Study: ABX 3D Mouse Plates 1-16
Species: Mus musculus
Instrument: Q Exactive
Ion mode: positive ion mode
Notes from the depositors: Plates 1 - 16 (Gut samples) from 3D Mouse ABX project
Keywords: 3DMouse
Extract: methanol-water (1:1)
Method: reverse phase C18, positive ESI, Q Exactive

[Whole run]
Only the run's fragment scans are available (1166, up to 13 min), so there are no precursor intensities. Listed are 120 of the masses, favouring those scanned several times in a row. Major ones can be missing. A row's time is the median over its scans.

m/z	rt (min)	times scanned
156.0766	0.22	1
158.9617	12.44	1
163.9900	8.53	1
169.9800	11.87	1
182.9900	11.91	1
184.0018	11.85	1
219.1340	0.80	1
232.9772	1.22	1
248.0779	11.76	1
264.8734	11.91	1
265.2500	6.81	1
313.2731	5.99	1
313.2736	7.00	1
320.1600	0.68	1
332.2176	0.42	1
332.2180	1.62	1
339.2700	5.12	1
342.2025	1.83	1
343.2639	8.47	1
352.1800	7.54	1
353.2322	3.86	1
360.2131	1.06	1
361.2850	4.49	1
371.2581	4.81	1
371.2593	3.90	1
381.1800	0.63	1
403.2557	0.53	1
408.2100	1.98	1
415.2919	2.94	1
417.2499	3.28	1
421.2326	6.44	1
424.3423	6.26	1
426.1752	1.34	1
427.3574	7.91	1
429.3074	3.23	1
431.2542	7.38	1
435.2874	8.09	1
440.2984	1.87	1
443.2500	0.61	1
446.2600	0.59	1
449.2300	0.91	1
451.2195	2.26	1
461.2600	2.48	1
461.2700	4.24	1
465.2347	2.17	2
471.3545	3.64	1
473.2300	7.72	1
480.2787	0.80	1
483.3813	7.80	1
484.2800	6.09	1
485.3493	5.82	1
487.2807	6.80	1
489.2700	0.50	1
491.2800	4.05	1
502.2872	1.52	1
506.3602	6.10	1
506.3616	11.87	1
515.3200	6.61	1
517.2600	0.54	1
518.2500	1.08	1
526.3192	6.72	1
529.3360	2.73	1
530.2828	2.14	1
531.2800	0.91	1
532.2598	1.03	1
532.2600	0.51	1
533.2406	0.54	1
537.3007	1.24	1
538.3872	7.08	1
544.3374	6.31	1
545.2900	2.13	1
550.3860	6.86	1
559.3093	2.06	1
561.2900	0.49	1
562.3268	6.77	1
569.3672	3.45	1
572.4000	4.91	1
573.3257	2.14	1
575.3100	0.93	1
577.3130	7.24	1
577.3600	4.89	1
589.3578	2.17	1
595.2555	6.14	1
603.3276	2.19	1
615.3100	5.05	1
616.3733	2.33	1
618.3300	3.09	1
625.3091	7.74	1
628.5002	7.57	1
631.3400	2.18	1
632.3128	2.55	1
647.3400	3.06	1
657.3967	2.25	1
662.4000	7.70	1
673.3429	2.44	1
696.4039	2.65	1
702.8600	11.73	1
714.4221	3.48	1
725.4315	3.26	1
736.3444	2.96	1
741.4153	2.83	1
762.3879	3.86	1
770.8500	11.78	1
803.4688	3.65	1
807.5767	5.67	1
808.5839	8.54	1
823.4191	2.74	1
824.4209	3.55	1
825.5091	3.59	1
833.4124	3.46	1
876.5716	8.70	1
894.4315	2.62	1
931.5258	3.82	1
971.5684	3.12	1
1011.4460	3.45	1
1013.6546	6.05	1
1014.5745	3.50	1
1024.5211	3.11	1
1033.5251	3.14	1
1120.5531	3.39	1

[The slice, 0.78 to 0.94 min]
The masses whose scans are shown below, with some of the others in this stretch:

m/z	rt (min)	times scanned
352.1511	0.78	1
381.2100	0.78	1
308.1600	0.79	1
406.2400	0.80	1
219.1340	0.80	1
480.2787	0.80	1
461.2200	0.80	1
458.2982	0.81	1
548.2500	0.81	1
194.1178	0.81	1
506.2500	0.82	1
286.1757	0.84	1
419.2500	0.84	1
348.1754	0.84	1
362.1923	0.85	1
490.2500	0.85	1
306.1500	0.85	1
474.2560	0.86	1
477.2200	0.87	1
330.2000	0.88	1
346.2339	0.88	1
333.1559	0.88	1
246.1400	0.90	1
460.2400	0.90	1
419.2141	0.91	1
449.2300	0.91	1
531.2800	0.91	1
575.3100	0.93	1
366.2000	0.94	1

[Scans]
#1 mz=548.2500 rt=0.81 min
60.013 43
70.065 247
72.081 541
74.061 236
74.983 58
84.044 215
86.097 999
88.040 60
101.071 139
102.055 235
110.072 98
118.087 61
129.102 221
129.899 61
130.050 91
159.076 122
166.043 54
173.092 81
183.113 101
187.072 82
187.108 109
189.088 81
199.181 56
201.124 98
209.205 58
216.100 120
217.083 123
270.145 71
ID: Small ions: 173.092 C7H13N2O3+, 159.076 C6H11N2O3+, 130.050 C5H8NO3+, 118.087 C5H12NO2+, 102.055 C4H8NO2+, 101.071 C4H9N2O+, 88.040 C3H6NO2+, 86.097 C5H12N+, 84.044 C4H6NO+, 74.061 C3H8NO+, 72.081 C4H10N+, 70.065 C4H8N+.

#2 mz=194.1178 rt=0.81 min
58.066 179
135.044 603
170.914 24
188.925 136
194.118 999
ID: Tentatively (4-carboxyphenyl)methyl-trimethylazanium, C[N+](C)(C)Cc1ccc(C(=O)O)cc1 or a related isomer (C11H16NO2, [M]+). Likely class: Benzene and substituted derivatives.
Annotated peaks:
- m/z 194.118 precursor
- m/z 135.044 C8H7O2+ (loss of C3H9N)
- m/z 58.066 C3H8N+ (loss of C8H8O2)
Candidates for C11H16NO2 [M]+, with the chance of each:
- (4-carboxyphenyl)methyl-trimethylazanium, C[N+](C)(C)Cc1ccc(C(=O)O)cc1, p=43%
- (3-carboxyphenyl)methyl-trimethylazanium, C[N+](C)(C)Cc1cccc(C(=O)O)c1, p=3%
- other, p=54%

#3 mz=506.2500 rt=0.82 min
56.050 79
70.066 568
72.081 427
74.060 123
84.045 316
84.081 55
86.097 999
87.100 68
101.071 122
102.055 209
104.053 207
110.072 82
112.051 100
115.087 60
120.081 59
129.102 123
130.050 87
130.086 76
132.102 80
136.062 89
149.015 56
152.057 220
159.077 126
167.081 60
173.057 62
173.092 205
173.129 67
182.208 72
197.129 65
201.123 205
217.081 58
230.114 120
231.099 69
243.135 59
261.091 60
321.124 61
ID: Candidate ion formulas, none certain: C25H36N3O8+ 0.24. Small ions: 173.092 C7H13N2O3+, 159.077 C6H11N2O3+, 132.102 C6H14NO2+, 130.086 C6H12NO2+, 130.050 C5H8NO3+, 120.081 C8H10N+, 115.087 C5H11N2O+, 112.051 C4H6N3O+, 110.072 C5H8N3+, 102.055 C4H8NO2+, 101.071 C4H9N2O+, 86.097 C5H12N+, 84.081 C5H10N+, 84.045 C4H6NO+, 74.060 C3H8NO+, 72.081 C4H10N+, 70.066 C4H8N+, 56.050 C3H6N+.

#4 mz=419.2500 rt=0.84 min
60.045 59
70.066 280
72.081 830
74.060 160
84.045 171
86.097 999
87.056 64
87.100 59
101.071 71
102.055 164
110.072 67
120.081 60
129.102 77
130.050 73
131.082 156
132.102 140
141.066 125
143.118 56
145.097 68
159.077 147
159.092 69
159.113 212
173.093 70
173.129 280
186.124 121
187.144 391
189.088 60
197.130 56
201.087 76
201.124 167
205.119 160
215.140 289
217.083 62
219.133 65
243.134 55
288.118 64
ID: Ion formula probably C18H35N4O7+.
Annotated peaks:
- m/z 243.134 C11H19N2O4+ (loss of C7H16N2O3)
- m/z 217.083 C8H13N2O5+
- m/z 215.140 C10H19N2O3+
- m/z 205.119 C8H17N2O4+
- m/z 201.124 C9H17N2O3+
- m/z 201.087 C8H13N2O4+
- m/z 197.130 C10H17N2O2+
- m/z 189.088 C7H13N2O4+
- m/z 187.144 C9H19N2O2+
- m/z 186.124 C8H16N3O2+
- m/z 173.129 C8H17N2O2+
- m/z 173.093 C7H13N2O3+
- m/z 159.113 C7H15N2O2+
- m/z 159.092 C10H11N2+
- m/z 159.077 C6H11N2O3+
- m/z 145.097 C6H13N2O2+
- m/z 143.118 C7H15N2O+
- m/z 141.066 C6H9N2O2+
- m/z 132.102 C6H14NO2+
- m/z 131.082 C5H11N2O2+
- m/z 130.050 C5H8NO3+
- m/z 120.081 C8H10N+
- m/z 110.072 C5H8N3+
- m/z 102.055 C4H8NO2+
- m/z 101.071 C4H9N2O+
- m/z 87.056 C3H7N2O+
- m/z 86.097 C5H12N+
- m/z 84.045 C4H6NO+
- m/z 74.060 C3H8NO+
- m/z 72.081 C4H10N+
- m/z 70.066 C4H8N+
- m/z 60.045 C2H6NO+

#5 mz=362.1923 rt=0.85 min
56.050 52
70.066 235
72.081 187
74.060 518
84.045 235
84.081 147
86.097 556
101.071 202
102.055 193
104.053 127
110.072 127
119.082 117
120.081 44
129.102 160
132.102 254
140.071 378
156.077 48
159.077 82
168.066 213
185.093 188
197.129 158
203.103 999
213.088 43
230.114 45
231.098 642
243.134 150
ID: C15H28N3O7+; most likely C15H27N3O7 as [M+H]+. No structure assigned. Likely class: Polypeptides.
Annotated peaks:
- m/z 243.134 C11H19N2O4+ (loss of C4H9NO3)
- m/z 231.098 C9H15N2O5+ (loss of C6H13NO2)
- m/z 230.114 C9H16N3O4+ (loss of C6H12O3)
- m/z 213.088 C9H13N2O4+ (loss of C6H15NO3)
- m/z 203.103 C8H15N2O4+ (loss of C7H13NO3)
- m/z 197.129 C10H17N2O2+ (loss of C5H11NO5)
- m/z 185.093 C8H13N2O3+ (loss of C7H15NO4)
- m/z 168.066 C8H10NO3+ (loss of C7H18N2O4)
- m/z 159.077 C6H11N2O3+
- m/z 156.077 C6H10N3O2+
- m/z 140.071 C7H10NO2+
- m/z 132.102 C6H14NO2+
- m/z 120.081 C8H10N+
- m/z 119.082 C4H11N2O2+
- m/z 110.072 C5H8N3+
- m/z 102.055 C4H8NO2+
- m/z 101.071 C4H9N2O+
- m/z 86.097 C5H12N+
- m/z 84.081 C5H10N+
- m/z 84.045 C4H6NO+
- m/z 74.060 C3H8NO+
- m/z 72.081 C4H10N+
- m/z 70.066 C4H8N+
- m/z 56.050 C3H6N+
Candidates for C15H27N3O7 [M+H]+, with the chance of each:
- Thr-Glu-Leu, CC(C)CC(NC(=O)C(CCC(=O)O)NC(=O)C(N)C(C)O)C(=O)O, p=25%
- Thr-Glu-Ile, CCC(C)C(NC(=O)C(CCC(=O)O)NC(=O)C(N)C(C)O)C(=O)O, p=9%
- other, p=66%

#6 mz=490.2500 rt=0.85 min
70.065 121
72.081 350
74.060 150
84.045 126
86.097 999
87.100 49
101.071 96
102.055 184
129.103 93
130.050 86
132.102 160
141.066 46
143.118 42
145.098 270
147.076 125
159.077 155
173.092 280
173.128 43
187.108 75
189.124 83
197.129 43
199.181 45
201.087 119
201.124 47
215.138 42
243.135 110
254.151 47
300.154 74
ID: Ion formula probably C20H36N5O9+. Another ion of the same compound would help confirm this.
Annotated peaks:
- m/z 254.151 C12H20N3O3+
- m/z 243.135 C11H19N2O4+
- m/z 201.124 C9H17N2O3+
- m/z 201.087 C8H13N2O4+
- m/z 199.181 C11H23N2O+
- m/z 197.129 C10H17N2O2+
- m/z 189.124 C8H17N2O3+
- m/z 187.108 C8H15N2O3+
- m/z 173.128 C8H17N2O2+
- m/z 173.092 C7H13N2O3+
- m/z 159.077 C6H11N2O3+
- m/z 147.076 C5H11N2O3+
- m/z 145.098 C6H13N2O2+
- m/z 143.118 C7H15N2O+
- m/z 141.066 C6H9N2O2+
- m/z 132.102 C6H14NO2+
- m/z 130.050 C5H8NO3+
- m/z 102.055 C4H8NO2+
- m/z 101.071 C4H9N2O+
- m/z 86.097 C5H12N+
- m/z 84.045 C4H6NO+
- m/z 74.060 C3H8NO+
- m/z 72.081 C4H10N+
- m/z 70.065 C4H8N+

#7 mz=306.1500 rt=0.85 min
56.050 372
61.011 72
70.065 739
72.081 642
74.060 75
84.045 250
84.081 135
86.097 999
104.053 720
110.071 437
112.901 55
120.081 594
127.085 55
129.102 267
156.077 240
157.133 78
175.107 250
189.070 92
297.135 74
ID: [M+H]+ of C12H23N3O4S; probably Met-Gly-Val, CSCCC(N)C(=O)NCC(=O)NC(C(=O)O)C(C)C or a near isomer. Likely class: Carboxylic acids and derivatives.
Annotated peaks:
- m/z 189.070 C7H13N2O2S+ (loss of C5H11NO2)
- m/z 175.107 C7H15N2O3+ (loss of C5H9NOS)
- m/z 157.133 C8H17N2O+ (loss of C4H7NO3S)
- m/z 156.077 C6H10N3O2+ (loss of C6H14O2S)
- m/z 120.081 C8H10N+
- m/z 110.071 C5H8N3+ (loss of C7H16O4S)
- m/z 104.053 C4H10NS+
- m/z 86.097 C5H12N+
- m/z 84.081 C5H10N+
- m/z 84.045 C4H6NO+
- m/z 74.060 C3H8NO+
- m/z 72.081 C4H10N+
- m/z 70.065 C4H8N+
- m/z 61.011 C2H5S+
- m/z 56.050 C3H6N+

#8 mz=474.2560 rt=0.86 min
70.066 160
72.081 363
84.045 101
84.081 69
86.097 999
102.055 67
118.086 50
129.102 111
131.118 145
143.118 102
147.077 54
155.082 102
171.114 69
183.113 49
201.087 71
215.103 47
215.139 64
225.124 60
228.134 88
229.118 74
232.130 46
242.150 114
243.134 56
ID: Ion formula probably C20H36N5O8+.
Annotated peaks:
- m/z 243.134 C11H19N2O4+
- m/z 242.150 C11H20N3O3+
- m/z 232.130 C9H18N3O4+
- m/z 229.118 C10H17N2O4+
- m/z 228.134 C10H18N3O3+
- m/z 225.124 C11H17N2O3+
- m/z 215.139 C10H19N2O3+
- m/z 215.103 C9H15N2O4+
- m/z 201.087 C8H13N2O4+
- m/z 183.113 C9H15N2O2+
- m/z 171.114 C8H15N2O2+
- m/z 155.082 C7H11N2O2+
- m/z 147.077 C5H11N2O3+
- m/z 143.118 C7H15N2O+
- m/z 131.118 C6H15N2O+
- m/z 118.086 C5H12NO2+
- m/z 102.055 C4H8NO2+
- m/z 86.097 C5H12N+
- m/z 84.081 C5H10N+
- m/z 84.045 C4H6NO+
- m/z 72.081 C4H10N+
- m/z 70.066 C4H8N+

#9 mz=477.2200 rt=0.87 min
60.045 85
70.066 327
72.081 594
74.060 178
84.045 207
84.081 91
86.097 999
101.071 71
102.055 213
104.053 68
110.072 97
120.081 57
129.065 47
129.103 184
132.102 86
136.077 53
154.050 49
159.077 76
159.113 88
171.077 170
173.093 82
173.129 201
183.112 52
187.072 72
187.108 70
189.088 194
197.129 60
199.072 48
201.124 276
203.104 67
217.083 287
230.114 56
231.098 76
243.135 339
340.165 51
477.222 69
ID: Ion formula probably C23H30N6NaO4+. Another ion of the same compound would help confirm this.
Annotated peaks:
- m/z 477.222 precursor
- m/z 230.114 C9H16N3O4+
- m/z 217.083 C9H9N6O+
- m/z 201.124 C9H17N2O3+
- m/z 197.129 C10H17N2O2+
- m/z 187.108 C8H15N2O3+
- m/z 183.112 C9H15N2O2+
- m/z 173.129 C8H17N2O2+
- m/z 171.077 C7H11N2O3+
- m/z 159.113 C7H15N2O2+
- m/z 159.077 C6H11N2O3+
- m/z 154.050 C7H8NO3+
- m/z 136.077 C8H10NO+
- m/z 132.102 C6H14NO2+
- m/z 129.065 C5H9N2O2+
- m/z 120.081 C8H10N+
- m/z 110.072 C5H8N3+
- m/z 102.055 C4H8NO2+
- m/z 101.071 C4H9N2O+
- m/z 86.097 C5H12N+
- m/z 84.081 C5H10N+
- m/z 84.045 C4H6NO+
- m/z 74.060 C3H8NO+
- m/z 72.081 C4H10N+
- m/z 70.066 C4H8N+
- m/z 60.045 C2H6NO+

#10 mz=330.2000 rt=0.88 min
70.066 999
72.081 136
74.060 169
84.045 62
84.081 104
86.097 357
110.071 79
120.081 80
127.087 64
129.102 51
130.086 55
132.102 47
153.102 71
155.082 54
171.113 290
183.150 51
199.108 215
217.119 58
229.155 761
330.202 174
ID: C15H28N3O5+; most likely C15H27N3O5 as [M+H]+. No structure assigned.
Annotated peaks:
- m/z 330.202 precursor
- m/z 229.155 C11H21N2O3+ (loss of C4H7NO2)
- m/z 217.119 C9H17N2O4+ (loss of C6H11NO)
- m/z 199.108 C9H15N2O3+ (loss of C6H13NO2)
- m/z 183.150 C10H19N2O+ (loss of C5H9NO4)
- m/z 171.113 C8H15N2O2+ (loss of C7H13NO3)
- m/z 155.082 C7H11N2O2+ (loss of C8H17NO3)
- m/z 153.102 C8H13N2O+ (loss of C7H15NO4)
- m/z 132.102 C6H14NO2+ (loss of C9H14N2O3)
- m/z 130.086 C6H12NO2+
- m/z 127.087 C6H11N2O+
- m/z 120.081 C8H10N+
- m/z 110.071 C5H8N3+
- m/z 86.097 C5H12N+
- m/z 84.081 C5H10N+
- m/z 84.045 C4H6NO+
- m/z 74.060 C3H8NO+
- m/z 72.081 C4H10N+
- m/z 70.066 C4H8N+

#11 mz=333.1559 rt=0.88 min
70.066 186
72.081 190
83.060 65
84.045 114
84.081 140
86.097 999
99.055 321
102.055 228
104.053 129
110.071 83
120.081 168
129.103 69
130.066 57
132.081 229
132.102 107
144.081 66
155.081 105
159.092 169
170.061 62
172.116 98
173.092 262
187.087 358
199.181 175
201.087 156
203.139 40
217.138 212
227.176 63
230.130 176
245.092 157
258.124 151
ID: [M+H]+ of C16H20N4O4; probably CC(N)C(=O)NC(Cc1c[nH]c2ccccc12)C(=O)NCC(=O)O or a near isomer.
Annotated peaks:
- m/z 258.124 C14H16N3O2+ (loss of C2H5NO2)
- m/z 245.092 C13H13N2O3+ (loss of C3H8N2O)
- m/z 230.130 C13H16N3O+ (loss of C3H5NO3)
- m/z 201.087 C8H13N2O4+ (loss of C8H8N2)
- m/z 187.087 C11H11N2O+ (loss of C5H10N2O3)
- m/z 173.092 C7H13N2O3+ (loss of C9H8N2O)
- m/z 170.061 C11H8NO+ (loss of C5H13N3O3)
- m/z 159.092 C10H11N2+ (loss of C6H10N2O4)
- m/z 155.081 C7H11N2O2+ (loss of C9H10N2O2)
- m/z 144.081 C10H10N+ (loss of C6H11N3O4)
- m/z 132.102 C6H14NO2+
- m/z 132.081 C9H10N+
- m/z 130.066 C9H8N+
- m/z 120.081 C8H10N+
- m/z 110.071 C5H8N3+
- m/z 102.055 C4H8NO2+
- m/z 99.055 C4H7N2O+
- m/z 86.097 C5H12N+
- m/z 84.081 C5H10N+
- m/z 84.045 C4H6NO+
- m/z 83.060 C4H7N2+
- m/z 72.081 C4H10N+
- m/z 70.066 C4H8N+

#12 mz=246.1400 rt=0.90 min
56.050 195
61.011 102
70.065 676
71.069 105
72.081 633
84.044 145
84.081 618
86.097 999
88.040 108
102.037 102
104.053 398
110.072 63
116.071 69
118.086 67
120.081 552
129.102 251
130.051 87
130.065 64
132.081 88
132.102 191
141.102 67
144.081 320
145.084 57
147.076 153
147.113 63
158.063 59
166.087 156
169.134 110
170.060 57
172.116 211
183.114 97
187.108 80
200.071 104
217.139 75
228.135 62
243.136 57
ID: Small ions: 141.102 C7H13N2O+, 110.072 C5H8N3+.

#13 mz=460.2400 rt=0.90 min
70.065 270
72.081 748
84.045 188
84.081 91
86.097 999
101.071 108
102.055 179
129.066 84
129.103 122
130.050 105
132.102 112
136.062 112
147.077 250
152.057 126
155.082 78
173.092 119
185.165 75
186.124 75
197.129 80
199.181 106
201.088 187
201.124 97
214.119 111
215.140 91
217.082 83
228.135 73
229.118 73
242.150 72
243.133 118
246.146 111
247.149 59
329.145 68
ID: C19H34N5O8+; most likely C19H33N5O8 as [M+H]+. No structure assigned.
Annotated peaks:
- m/z 329.145 C13H21N4O6+ (loss of C6H13NO2)
- m/z 246.146 C10H20N3O4+
- m/z 242.150 C11H20N3O3+
- m/z 229.118 C10H17N2O4+
- m/z 228.135 C10H18N3O3+
- m/z 217.082 C8H13N2O5+
- m/z 215.140 C10H19N2O3+
- m/z 214.119 C9H16N3O3+
- m/z 201.124 C9H17N2O3+
- m/z 201.088 C8H13N2O4+
- m/z 199.181 C11H23N2O+
- m/z 197.129 C10H17N2O2+
- m/z 186.124 C8H16N3O2+
- m/z 185.165 C10H21N2O+
- m/z 173.092 C7H13N2O3+
- m/z 155.082 C7H11N2O2+
- m/z 152.057 C5H6N5O+
- m/z 147.077 C5H11N2O3+
- m/z 136.062 C5H6N5+
- m/z 132.102 C6H14NO2+
- m/z 130.050 C5H8NO3+
- m/z 129.066 C5H9N2O2+
- m/z 102.055 C4H8NO2+
- m/z 101.071 C4H9N2O+
- m/z 86.097 C5H12N+
- m/z 84.081 C5H10N+
- m/z 84.045 C4H6NO+
- m/z 72.081 C4H10N+
- m/z 70.065 C4H8N+

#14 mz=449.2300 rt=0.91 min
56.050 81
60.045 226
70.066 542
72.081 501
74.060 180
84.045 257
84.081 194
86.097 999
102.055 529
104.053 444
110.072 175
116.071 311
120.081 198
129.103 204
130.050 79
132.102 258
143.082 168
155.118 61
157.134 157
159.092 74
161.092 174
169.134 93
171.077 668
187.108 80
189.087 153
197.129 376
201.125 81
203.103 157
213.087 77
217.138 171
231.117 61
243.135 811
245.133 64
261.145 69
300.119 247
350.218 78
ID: Small ions: 171.077 C7H11N2O3+, 169.134 C9H17N2O+, 161.092 C6H13N2O3+, 159.092 C10H11N2+, 157.134 C8H17N2O+, 155.118 C8H15N2O+, 143.082 C6H11N2O2+, 132.102 C6H14NO2+, 130.050 C5H8NO3+, 120.081 C8H10N+, 116.071 C5H10NO2+, 110.072 C5H8N3+, 102.055 C4H8NO2+, 86.097 C5H12N+, 84.081 C5H10N+, 84.045 C4H6NO+, 74.060 C3H8NO+, 72.081 C4H10N+, 70.066 C4H8N+, 60.045 C2H6NO+, 56.050 C3H6N+.

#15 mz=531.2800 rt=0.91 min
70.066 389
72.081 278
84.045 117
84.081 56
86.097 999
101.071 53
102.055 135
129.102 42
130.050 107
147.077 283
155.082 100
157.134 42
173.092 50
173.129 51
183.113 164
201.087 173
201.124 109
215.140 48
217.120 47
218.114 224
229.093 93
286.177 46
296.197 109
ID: Small ions: 173.129 C8H17N2O2+, 173.092 C7H13N2O3+, 155.082 C7H11N2O2+, 147.077 C5H11N2O3+, 130.050 C5H8NO3+, 102.055 C4H8NO2+, 101.071 C4H9N2O+, 86.097 C5H12N+, 84.081 C5H10N+, 84.045 C4H6NO+, 72.081 C4H10N+, 70.066 C4H8N+.

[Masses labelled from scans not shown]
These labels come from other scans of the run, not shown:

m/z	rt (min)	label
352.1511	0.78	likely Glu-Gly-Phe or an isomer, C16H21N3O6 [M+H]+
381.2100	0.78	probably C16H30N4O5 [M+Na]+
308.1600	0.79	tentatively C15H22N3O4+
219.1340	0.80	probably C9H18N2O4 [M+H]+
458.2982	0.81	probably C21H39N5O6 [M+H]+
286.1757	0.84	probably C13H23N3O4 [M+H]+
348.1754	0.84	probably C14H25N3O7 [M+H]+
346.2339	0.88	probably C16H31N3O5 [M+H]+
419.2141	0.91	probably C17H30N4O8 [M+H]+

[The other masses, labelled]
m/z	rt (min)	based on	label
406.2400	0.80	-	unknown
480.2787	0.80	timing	probably [M+Na]+ of the molecule that gives 458.2982 (C21H39N5O6)
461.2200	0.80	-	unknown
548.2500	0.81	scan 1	unknown
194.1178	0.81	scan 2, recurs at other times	tentatively (4-carboxyphenyl)methyl-trimethylazanium or an isomer, C11H16NO2 [M]+, usually a lab contaminant (perhaps background, or a peak's tail)
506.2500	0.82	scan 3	unknown
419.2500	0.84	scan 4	tentatively C18H35N4O7+
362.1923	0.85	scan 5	probably C15H27N3O7 [M+H]+
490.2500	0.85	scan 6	tentatively C20H36N5O9+
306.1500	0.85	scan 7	likely Met-Gly-Val or an isomer, C12H23N3O4S [M+H]+
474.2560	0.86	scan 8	tentatively C20H36N5O8+
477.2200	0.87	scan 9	tentatively C23H30N6NaO4+
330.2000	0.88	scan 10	probably C15H27N3O5 [M+H]+
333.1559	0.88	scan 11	likely CC(N)C(=O)NC(Cc1c[nH]c2ccccc12)C(=O)NCC(=O)O or an isomer, C16H20N4O4 [M+H]+
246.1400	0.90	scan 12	unknown
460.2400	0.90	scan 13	probably C19H33N5O8 [M+H]+
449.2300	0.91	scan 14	unknown
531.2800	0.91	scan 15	unknown
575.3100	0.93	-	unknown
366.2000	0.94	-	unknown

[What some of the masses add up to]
- At 0.81 min, 2 masses probably come from one molecule, C21H39N5O6: 458.2982 [M+H]+ and 480.2787 [M+Na]+.